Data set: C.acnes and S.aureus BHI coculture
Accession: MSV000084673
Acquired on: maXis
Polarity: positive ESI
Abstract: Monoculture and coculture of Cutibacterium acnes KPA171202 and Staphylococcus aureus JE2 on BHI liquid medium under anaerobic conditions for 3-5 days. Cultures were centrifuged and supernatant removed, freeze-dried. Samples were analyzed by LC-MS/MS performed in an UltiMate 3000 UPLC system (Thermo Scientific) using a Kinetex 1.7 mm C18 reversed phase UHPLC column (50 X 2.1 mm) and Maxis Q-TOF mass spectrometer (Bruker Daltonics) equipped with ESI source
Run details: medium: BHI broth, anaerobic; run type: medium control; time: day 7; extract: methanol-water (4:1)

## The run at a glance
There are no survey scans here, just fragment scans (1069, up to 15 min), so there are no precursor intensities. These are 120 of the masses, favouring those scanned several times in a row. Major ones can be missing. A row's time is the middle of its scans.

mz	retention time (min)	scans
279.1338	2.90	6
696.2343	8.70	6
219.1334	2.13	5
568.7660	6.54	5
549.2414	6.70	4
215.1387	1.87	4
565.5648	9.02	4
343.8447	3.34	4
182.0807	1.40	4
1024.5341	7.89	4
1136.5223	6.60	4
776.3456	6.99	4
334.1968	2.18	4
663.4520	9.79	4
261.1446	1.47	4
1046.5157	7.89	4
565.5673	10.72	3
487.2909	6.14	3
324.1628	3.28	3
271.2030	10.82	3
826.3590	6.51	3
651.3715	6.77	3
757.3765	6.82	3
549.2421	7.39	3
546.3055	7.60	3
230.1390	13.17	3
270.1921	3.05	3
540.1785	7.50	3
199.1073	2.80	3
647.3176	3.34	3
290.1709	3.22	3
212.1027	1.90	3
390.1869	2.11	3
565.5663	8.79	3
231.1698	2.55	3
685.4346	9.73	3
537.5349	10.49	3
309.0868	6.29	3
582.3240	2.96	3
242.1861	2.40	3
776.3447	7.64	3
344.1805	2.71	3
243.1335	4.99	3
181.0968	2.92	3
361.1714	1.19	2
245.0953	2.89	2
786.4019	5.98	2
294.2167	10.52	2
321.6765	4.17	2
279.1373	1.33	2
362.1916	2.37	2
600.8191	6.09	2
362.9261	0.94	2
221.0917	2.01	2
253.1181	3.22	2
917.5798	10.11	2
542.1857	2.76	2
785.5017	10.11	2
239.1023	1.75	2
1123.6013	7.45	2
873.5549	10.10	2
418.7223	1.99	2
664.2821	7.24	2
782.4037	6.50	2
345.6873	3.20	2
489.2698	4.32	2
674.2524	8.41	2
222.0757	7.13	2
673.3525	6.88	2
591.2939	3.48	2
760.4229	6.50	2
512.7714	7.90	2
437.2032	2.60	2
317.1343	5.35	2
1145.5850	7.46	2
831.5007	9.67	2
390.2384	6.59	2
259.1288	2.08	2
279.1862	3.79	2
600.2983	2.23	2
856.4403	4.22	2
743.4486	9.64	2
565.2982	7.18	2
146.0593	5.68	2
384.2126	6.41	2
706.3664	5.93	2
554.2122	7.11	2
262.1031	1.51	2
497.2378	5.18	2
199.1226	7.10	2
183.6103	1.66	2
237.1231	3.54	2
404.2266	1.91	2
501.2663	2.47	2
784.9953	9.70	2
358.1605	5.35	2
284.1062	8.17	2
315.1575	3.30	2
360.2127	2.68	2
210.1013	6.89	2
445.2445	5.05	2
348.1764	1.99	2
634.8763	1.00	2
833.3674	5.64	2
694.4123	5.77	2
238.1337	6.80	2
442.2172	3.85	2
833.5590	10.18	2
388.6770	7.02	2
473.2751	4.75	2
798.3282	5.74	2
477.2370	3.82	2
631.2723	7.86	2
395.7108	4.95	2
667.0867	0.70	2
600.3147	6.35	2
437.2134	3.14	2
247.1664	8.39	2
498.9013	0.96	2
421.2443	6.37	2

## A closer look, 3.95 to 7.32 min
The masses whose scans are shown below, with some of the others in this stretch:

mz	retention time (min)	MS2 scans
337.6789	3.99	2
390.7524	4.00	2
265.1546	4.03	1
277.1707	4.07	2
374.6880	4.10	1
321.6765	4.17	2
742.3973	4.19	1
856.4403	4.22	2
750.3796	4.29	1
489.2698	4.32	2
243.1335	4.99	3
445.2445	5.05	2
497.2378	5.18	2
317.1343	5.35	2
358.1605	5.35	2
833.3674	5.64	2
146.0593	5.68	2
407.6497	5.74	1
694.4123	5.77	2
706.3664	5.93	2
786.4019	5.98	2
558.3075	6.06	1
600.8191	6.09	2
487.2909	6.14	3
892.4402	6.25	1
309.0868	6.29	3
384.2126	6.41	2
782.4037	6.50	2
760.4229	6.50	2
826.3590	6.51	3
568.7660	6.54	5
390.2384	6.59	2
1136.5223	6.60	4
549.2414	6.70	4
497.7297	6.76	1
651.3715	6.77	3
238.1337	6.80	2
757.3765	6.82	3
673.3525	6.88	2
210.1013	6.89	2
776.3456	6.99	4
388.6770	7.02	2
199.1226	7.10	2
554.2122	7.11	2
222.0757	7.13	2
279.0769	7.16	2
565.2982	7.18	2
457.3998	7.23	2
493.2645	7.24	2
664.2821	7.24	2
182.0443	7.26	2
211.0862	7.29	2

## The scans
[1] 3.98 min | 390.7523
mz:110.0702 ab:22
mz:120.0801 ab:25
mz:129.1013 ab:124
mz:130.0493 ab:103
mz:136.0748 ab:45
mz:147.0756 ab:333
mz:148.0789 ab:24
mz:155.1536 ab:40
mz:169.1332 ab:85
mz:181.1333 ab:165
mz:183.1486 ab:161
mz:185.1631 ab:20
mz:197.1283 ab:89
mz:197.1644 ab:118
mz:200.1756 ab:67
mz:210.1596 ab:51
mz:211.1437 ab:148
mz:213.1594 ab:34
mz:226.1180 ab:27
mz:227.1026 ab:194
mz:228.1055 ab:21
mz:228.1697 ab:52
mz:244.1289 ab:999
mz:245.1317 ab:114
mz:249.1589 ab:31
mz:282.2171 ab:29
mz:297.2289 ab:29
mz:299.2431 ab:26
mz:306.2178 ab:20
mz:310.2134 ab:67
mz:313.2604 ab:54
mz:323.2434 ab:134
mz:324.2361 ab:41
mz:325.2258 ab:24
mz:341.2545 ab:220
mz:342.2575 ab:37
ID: Low-mass fragments fit 169.1332 C9H17N2O+, 147.0756 C5H11N2O3+, 130.0493 C5H8NO3+.

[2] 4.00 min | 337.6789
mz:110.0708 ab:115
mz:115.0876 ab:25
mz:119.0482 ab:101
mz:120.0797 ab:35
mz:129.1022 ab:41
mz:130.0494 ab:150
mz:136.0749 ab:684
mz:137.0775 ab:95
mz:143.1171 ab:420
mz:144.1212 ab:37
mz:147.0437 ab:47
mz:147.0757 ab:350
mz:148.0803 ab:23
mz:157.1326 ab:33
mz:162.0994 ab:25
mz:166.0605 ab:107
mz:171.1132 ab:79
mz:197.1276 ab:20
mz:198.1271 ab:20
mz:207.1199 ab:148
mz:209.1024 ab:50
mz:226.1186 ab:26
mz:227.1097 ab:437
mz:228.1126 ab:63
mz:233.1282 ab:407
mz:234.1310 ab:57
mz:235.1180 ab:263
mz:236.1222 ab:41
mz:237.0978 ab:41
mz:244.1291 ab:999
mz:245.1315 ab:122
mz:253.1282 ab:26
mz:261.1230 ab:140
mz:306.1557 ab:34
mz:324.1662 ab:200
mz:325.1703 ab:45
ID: Low-mass fragments fit 136.0749 C8H10NO+, 130.0494 C5H8NO3+, 110.0708 C5H8N3+.

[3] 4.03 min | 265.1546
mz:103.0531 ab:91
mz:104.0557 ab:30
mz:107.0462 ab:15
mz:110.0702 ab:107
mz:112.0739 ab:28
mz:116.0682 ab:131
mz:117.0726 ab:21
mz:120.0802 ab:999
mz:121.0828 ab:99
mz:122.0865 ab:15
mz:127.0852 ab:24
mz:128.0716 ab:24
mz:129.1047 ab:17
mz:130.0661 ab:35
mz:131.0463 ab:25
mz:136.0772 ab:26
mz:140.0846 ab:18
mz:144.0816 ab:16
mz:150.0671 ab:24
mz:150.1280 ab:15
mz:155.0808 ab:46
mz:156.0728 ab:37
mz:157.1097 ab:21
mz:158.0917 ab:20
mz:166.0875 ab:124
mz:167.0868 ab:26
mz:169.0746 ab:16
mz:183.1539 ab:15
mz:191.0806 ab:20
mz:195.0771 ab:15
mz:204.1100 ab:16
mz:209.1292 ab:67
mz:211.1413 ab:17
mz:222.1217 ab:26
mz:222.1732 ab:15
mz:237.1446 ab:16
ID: Ion C14H21N2O3+, likely [M+H]+ of C14H20N2O3; structure open. Confidence 0.91. Likely class: Carboxylic acids and derivatives. This scan alone may not settle the call.
Annotated peaks:
  m/z 103.0531 C8H7+ (loss of C6H14N2O3)
  m/z 120.0802 C8H10N+ (loss of C6H11NO3)
  m/z 155.0808 C7H11N2O2+ (loss of C7H10O)
Chance of each structure for C14H20N2O3 [M+H]+:
  2-(5-aminopentanoylamino)-3-phenylpropanoic acid, NCCCCC(=O)NC(Cc1ccccc1)C(=O)O (17%)
  2-(butan-2-ylcarbamoylamino)-3-phenylpropanoic acid, CCC(C)NC(=O)NC(Cc1ccccc1)C(=O)O (4%)
  none of these (79%)

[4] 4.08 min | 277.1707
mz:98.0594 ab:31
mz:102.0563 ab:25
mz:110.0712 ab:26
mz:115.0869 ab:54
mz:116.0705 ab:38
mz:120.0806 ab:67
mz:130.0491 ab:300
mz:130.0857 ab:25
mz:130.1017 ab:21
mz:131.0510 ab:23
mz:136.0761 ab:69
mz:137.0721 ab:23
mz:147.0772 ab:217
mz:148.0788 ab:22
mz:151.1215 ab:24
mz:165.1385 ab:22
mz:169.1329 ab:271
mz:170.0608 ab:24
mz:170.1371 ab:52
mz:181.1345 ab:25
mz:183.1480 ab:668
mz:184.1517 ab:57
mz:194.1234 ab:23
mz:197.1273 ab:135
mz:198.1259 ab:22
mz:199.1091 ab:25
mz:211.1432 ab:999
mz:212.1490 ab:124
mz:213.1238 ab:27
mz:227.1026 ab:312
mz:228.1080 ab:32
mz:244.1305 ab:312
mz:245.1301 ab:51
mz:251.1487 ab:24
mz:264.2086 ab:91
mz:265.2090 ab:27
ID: Low-mass fragments fit 120.0806 C8H10N+.

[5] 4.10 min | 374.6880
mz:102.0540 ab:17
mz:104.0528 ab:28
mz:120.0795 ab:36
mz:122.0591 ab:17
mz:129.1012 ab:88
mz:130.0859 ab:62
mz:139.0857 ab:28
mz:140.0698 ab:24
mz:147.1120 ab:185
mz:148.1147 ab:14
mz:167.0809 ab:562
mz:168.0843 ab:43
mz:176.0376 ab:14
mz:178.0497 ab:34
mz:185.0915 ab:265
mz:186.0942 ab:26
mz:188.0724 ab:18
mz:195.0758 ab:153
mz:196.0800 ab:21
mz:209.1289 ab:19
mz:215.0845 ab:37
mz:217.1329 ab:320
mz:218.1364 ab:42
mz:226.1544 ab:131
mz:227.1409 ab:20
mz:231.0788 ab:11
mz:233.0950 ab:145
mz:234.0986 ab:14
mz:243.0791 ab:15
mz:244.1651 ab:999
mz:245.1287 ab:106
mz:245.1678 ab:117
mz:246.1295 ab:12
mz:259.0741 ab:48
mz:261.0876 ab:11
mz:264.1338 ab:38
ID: Low-mass fragments fit 167.0809 C8H11N2O2+, 147.1120 C6H15N2O2+, 130.0859 C6H12NO2+.

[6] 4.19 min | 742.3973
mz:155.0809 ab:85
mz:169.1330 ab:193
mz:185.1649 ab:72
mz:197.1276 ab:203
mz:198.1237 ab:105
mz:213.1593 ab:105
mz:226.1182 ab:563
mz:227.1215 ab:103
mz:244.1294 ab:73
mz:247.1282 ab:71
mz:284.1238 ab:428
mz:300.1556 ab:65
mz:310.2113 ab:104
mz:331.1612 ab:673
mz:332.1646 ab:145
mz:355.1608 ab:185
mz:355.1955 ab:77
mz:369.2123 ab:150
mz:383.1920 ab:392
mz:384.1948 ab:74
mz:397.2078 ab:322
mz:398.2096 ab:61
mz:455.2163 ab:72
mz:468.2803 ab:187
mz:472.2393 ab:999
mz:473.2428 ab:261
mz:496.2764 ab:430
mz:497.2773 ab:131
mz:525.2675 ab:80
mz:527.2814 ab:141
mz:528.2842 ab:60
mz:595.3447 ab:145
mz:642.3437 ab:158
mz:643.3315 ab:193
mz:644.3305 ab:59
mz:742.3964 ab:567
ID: [M+H]+ of C33H55N7O12; a weak lead is CCC(C)C(NC(=O)C(CCC(=O)O)NC(=O)CNC(=O)C1CCCN1C(=O)C(N)C(C)C)C(=O)NC(C(=O)NC(CCC(=O)O)C(=O)O)C(C)C or something close to it. Confidence 0.52.
Annotated peaks:
  m/z 155.0809 C7H11N2O2+
  m/z 169.1330 C9H17N2O+
  m/z 185.1649 C10H21N2O+
  m/z 197.1276 C10H17N2O2+
  m/z 198.1237 C9H16N3O2+
  m/z 213.1593 C11H21N2O2+
  m/z 226.1182 C10H16N3O3+
  m/z 244.1294 C11H14N7+
  m/z 300.1556 C14H18N7O+
  m/z 310.2113 C16H28N3O3+
  m/z 369.2123 C17H29N4O5+
  m/z 525.2675 C27H41O10+
  m/z 643.3315 C31H45N7O8+•
  m/z 742.3964 precursor
Chance of each structure for C33H55N7O12 [M+H]+:
  CCC(C)C(NC(=O)C(CCC(=O)O)NC(=O)CNC(=O)C1CCCN1C(=O)C(N)C(C)C)C(=O)NC(C(=O)NC(CCC(=O)O)C(=O)O)C(C)C (26%)
  none of these (74%)

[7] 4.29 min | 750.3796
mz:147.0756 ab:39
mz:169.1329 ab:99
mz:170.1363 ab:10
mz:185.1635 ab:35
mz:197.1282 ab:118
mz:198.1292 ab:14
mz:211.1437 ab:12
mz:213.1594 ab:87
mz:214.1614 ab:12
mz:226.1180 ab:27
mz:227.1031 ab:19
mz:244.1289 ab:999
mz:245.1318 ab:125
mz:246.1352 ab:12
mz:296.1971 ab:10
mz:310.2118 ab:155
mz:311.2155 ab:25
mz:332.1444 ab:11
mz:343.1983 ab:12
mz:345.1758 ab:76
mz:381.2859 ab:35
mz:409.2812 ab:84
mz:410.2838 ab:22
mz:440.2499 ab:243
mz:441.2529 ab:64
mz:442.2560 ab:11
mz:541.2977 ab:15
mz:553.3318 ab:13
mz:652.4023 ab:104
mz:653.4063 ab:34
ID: Neutral losses: H3PO4 to 652.4023. Low-mass fragments fit 169.1329 C9H17N2O+.

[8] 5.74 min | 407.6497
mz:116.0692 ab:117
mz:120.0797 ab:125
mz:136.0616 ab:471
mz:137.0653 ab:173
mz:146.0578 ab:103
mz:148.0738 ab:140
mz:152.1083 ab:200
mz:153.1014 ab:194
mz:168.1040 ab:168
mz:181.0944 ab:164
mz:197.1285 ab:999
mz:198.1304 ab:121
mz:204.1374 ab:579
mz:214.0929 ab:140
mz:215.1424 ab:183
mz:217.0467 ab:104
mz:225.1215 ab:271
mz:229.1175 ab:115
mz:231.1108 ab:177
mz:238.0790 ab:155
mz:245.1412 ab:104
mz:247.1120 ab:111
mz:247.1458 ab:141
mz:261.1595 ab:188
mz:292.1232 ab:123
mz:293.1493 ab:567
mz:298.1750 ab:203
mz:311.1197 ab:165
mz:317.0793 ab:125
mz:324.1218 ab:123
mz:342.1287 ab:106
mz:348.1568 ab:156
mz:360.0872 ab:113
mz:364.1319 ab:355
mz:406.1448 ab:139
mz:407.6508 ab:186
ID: Low-mass fragments fit 153.1014 C8H13N2O+, 120.0797 C8H10N+.

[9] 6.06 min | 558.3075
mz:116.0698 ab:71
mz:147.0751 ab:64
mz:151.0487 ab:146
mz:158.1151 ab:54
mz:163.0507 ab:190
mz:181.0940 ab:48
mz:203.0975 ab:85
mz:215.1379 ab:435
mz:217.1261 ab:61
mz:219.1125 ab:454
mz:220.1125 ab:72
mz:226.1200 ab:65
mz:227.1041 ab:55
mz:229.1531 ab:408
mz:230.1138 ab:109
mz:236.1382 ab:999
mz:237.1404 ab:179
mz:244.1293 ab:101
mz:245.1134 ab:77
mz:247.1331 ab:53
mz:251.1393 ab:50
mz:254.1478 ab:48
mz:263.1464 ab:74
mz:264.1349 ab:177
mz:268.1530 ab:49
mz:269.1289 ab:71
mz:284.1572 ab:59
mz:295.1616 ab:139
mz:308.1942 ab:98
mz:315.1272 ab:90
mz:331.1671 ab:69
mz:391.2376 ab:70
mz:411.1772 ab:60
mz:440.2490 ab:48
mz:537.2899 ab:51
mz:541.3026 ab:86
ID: Low-mass fragments fit 147.0751 C5H11N2O3+, 116.0698 C5H10NO2+.

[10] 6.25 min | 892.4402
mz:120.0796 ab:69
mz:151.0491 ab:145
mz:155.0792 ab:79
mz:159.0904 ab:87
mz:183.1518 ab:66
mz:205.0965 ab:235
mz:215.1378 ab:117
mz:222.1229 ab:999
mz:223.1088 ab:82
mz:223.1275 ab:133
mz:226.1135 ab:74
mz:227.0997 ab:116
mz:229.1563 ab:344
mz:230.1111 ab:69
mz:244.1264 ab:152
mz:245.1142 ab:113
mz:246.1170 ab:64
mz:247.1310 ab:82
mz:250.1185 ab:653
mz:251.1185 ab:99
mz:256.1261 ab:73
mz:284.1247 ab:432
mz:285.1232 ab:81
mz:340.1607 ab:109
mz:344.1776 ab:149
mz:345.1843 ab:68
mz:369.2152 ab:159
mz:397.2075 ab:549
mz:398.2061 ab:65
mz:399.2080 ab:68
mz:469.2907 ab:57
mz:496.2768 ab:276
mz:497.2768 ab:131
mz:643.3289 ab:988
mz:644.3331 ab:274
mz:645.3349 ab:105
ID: Low-mass fragments fit 159.0904 C10H11N2+, 120.0796 C8H10N+.

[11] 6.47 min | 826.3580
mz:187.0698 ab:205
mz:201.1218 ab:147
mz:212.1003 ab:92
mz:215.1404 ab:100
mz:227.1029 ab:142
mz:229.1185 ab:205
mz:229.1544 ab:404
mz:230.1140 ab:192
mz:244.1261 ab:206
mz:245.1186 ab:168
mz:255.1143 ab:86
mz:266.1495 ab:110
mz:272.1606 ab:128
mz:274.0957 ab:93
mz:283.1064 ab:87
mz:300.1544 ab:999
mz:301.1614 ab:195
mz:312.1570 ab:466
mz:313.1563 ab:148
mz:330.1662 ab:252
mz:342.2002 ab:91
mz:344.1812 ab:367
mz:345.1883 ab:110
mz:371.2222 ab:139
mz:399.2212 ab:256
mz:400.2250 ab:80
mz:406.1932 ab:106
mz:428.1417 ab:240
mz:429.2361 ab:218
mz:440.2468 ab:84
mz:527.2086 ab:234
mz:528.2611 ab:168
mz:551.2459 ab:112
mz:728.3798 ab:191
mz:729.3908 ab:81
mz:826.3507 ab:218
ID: Neutral losses: H3PO4 to 728.3798.

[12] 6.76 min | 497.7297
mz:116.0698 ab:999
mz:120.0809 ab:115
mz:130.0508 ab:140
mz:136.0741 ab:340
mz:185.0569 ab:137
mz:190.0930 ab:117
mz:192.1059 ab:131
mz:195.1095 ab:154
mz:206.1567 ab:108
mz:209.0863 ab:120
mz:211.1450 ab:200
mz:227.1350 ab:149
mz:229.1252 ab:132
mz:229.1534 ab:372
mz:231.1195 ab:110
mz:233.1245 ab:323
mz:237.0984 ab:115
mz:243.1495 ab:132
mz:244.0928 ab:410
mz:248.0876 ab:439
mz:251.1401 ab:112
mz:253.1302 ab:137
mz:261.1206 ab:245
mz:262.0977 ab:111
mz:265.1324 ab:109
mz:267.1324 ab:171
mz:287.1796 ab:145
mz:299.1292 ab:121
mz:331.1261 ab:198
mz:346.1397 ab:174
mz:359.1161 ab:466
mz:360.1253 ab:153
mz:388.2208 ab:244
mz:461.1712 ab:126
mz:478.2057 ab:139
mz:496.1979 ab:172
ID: Low-mass fragments fit 120.0809 C8H10N+, 116.0698 C5H10NO2+.

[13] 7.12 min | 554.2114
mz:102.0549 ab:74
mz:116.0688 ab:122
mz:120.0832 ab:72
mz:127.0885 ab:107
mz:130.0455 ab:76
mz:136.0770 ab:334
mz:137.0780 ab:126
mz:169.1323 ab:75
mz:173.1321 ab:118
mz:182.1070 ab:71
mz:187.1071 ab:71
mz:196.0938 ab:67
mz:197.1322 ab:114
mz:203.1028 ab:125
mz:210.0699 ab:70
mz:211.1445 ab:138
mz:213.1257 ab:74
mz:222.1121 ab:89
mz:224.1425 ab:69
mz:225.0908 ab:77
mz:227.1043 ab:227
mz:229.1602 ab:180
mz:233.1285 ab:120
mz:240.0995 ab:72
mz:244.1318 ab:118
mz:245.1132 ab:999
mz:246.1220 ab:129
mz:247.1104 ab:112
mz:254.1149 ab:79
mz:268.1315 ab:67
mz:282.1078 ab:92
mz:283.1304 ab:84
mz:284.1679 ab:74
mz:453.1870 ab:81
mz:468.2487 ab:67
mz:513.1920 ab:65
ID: Low-mass fragments fit 173.1321 C13H17+, 102.0549 C4H8NO2+.

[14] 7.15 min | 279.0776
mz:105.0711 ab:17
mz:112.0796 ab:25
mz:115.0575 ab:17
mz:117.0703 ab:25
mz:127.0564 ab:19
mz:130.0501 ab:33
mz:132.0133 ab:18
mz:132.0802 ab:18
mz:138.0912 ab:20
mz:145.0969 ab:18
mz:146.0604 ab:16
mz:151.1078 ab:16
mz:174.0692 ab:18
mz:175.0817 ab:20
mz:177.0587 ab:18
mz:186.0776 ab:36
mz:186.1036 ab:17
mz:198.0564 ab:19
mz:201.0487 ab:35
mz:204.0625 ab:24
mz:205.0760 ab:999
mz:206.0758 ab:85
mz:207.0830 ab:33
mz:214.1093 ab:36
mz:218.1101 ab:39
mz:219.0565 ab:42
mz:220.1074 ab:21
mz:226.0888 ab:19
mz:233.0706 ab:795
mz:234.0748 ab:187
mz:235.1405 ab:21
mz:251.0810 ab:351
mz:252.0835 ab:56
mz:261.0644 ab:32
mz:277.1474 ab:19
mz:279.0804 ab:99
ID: Neutral losses: CO to 251.0810, CH2O2 to 233.0706, C2H2O3 to 205.0760. Tentative formulas, best first: C14H16O4P+, score 0.86. The first would be C14H15O4P as [M+H]+.

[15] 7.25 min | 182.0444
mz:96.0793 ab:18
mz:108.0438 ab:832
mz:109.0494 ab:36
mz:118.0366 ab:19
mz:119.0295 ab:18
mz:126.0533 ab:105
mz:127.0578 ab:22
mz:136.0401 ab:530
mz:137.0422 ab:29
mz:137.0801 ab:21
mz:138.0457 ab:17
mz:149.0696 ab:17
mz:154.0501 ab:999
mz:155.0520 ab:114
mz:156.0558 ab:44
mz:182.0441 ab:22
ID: Best ion formula, uncertain: C8H8NO4+. The call may need more than this one scan. Confidence 0.81.
Annotated peaks:
  m/z 108.0438 C6H6NO+ (loss of C2H2O3)
  m/z 154.0501 C7H8NO3+ (loss of CO)
  m/z 182.0441 precursor

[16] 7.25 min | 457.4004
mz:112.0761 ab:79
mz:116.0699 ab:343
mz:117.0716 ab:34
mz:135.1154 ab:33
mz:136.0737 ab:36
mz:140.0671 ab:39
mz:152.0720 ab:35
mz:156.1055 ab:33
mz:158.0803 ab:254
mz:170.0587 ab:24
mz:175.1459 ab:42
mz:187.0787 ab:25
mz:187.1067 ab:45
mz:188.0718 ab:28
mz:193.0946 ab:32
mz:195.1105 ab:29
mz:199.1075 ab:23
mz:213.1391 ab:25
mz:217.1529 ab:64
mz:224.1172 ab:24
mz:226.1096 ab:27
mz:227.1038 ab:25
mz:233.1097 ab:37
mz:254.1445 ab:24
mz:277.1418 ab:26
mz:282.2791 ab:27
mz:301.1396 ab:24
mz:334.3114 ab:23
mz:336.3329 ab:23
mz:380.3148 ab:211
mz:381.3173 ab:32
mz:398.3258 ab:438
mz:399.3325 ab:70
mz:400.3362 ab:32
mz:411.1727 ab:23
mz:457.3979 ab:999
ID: Best ion formula, uncertain: C26H53N2O4+. This scan alone may not settle the call. Confidence 0.89.
Annotated peaks:
  m/z 112.0761 C6H10NO+
  m/z 116.0699 C5H10NO2+
  m/z 135.1154 C10H15+
  m/z 158.0803 C7H12NO3+
  m/z 187.1067 C8H15N2O3+
  m/z 199.1075 C9H15N2O3+
  m/z 217.1529 C10H21N2O3+
  m/z 282.2791 C18H36NO+ (loss of C8H17NO3)
  m/z 380.3148 C23H42NO3+
  m/z 398.3258 C23H44NO4+ (loss of C3H9N)
  m/z 457.3979 precursor

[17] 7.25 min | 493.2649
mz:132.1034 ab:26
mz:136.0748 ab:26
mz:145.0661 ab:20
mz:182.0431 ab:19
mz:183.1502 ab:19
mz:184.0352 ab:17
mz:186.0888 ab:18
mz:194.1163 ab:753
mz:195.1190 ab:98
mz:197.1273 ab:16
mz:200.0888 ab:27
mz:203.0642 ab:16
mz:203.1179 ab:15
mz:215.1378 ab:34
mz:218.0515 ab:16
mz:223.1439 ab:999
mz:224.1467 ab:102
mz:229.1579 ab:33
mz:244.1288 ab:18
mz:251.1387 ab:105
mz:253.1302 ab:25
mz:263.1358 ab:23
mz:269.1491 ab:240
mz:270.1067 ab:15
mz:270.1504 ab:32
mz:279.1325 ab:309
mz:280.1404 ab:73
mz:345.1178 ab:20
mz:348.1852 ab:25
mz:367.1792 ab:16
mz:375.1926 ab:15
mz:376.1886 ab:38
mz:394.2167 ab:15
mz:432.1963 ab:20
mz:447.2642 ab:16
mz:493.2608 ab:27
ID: Ion C24H37N4O7+, likely [M+H]+ of C24H36N4O7; structure open. Confidence 0.83.
Annotated peaks:
  m/z 194.1163 C11H16NO2+
  m/z 223.1439 C12H19N2O2+
  m/z 251.1387 C13H19N2O3+
  m/z 269.1491 C13H21N2O4+
  m/z 279.1325 C14H19N2O4+
  m/z 493.2608 precursor

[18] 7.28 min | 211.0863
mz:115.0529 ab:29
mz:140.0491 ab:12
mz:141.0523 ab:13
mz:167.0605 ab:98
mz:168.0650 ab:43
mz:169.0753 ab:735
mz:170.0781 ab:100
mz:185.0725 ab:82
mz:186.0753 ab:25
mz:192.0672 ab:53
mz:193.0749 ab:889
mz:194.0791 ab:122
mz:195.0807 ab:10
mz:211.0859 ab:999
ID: 1-acetyl beta carboline, C13H10N2O, [M+H]+, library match (level 2). SMILES CC(=O)c1nccc2c1[nH]c1ccccc12 Isomers are not excluded.
Annotated peaks:
  m/z 167.0605 C11H7N2+ (loss of C2H4O)
  m/z 169.0753 C11H9N2+ (loss of C2H2O)
  m/z 193.0749 C13H9N2+ (loss of H2O)
  m/z 211.0859 precursor

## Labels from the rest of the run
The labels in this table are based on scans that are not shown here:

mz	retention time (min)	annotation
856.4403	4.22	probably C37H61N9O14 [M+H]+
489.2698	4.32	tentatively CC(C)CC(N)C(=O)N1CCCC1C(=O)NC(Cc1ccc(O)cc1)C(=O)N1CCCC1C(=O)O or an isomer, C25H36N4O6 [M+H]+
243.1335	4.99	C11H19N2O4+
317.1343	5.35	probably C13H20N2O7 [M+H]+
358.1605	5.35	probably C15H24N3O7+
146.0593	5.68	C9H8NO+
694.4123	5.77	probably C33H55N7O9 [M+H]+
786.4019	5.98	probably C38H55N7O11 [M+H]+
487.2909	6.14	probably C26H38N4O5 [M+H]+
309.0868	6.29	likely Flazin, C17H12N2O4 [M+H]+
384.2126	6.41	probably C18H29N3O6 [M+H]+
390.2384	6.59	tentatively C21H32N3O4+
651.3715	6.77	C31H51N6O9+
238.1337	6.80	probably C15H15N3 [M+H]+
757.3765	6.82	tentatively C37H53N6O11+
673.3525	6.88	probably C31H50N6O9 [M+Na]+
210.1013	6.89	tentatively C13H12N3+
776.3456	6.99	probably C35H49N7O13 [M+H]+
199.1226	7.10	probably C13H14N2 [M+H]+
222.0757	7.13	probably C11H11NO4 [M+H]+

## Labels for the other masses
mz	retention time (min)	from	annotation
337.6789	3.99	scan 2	no label
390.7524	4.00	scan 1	no label
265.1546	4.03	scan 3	probably C14H20N2O3 [M+H]+
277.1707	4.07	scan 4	no label
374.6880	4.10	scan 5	no label
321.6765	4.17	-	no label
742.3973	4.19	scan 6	tentatively CCC(C)C(NC(=O)C(CCC(=O)O)NC(=O)CNC(=O)C1CCCN1C(=O)C(N)C(C)C)C(=O)NC(C(=O)NC(CCC(=O)O)C(=O)O)C(C)C or an isomer, C33H55N7O12 [M+H]+
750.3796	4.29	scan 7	no label
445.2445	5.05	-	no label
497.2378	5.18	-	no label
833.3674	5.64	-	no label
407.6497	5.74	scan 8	no label
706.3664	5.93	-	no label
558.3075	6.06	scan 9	no label
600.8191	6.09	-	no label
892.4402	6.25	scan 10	no label
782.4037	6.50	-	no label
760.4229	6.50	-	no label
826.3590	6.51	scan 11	no label
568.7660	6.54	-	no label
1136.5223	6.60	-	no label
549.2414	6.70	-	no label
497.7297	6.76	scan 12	no label
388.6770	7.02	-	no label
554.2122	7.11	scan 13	no label
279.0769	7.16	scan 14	no label
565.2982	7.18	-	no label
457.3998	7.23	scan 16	tentatively C26H53N2O4+
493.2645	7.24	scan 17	probably C24H36N4O7 [M+H]+
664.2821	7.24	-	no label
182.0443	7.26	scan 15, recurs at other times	tentatively C8H8NO4+ (perhaps background, or a peak's tail)
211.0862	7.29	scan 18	putatively 1-acetyl beta carboline, C13H10N2O [M+H]+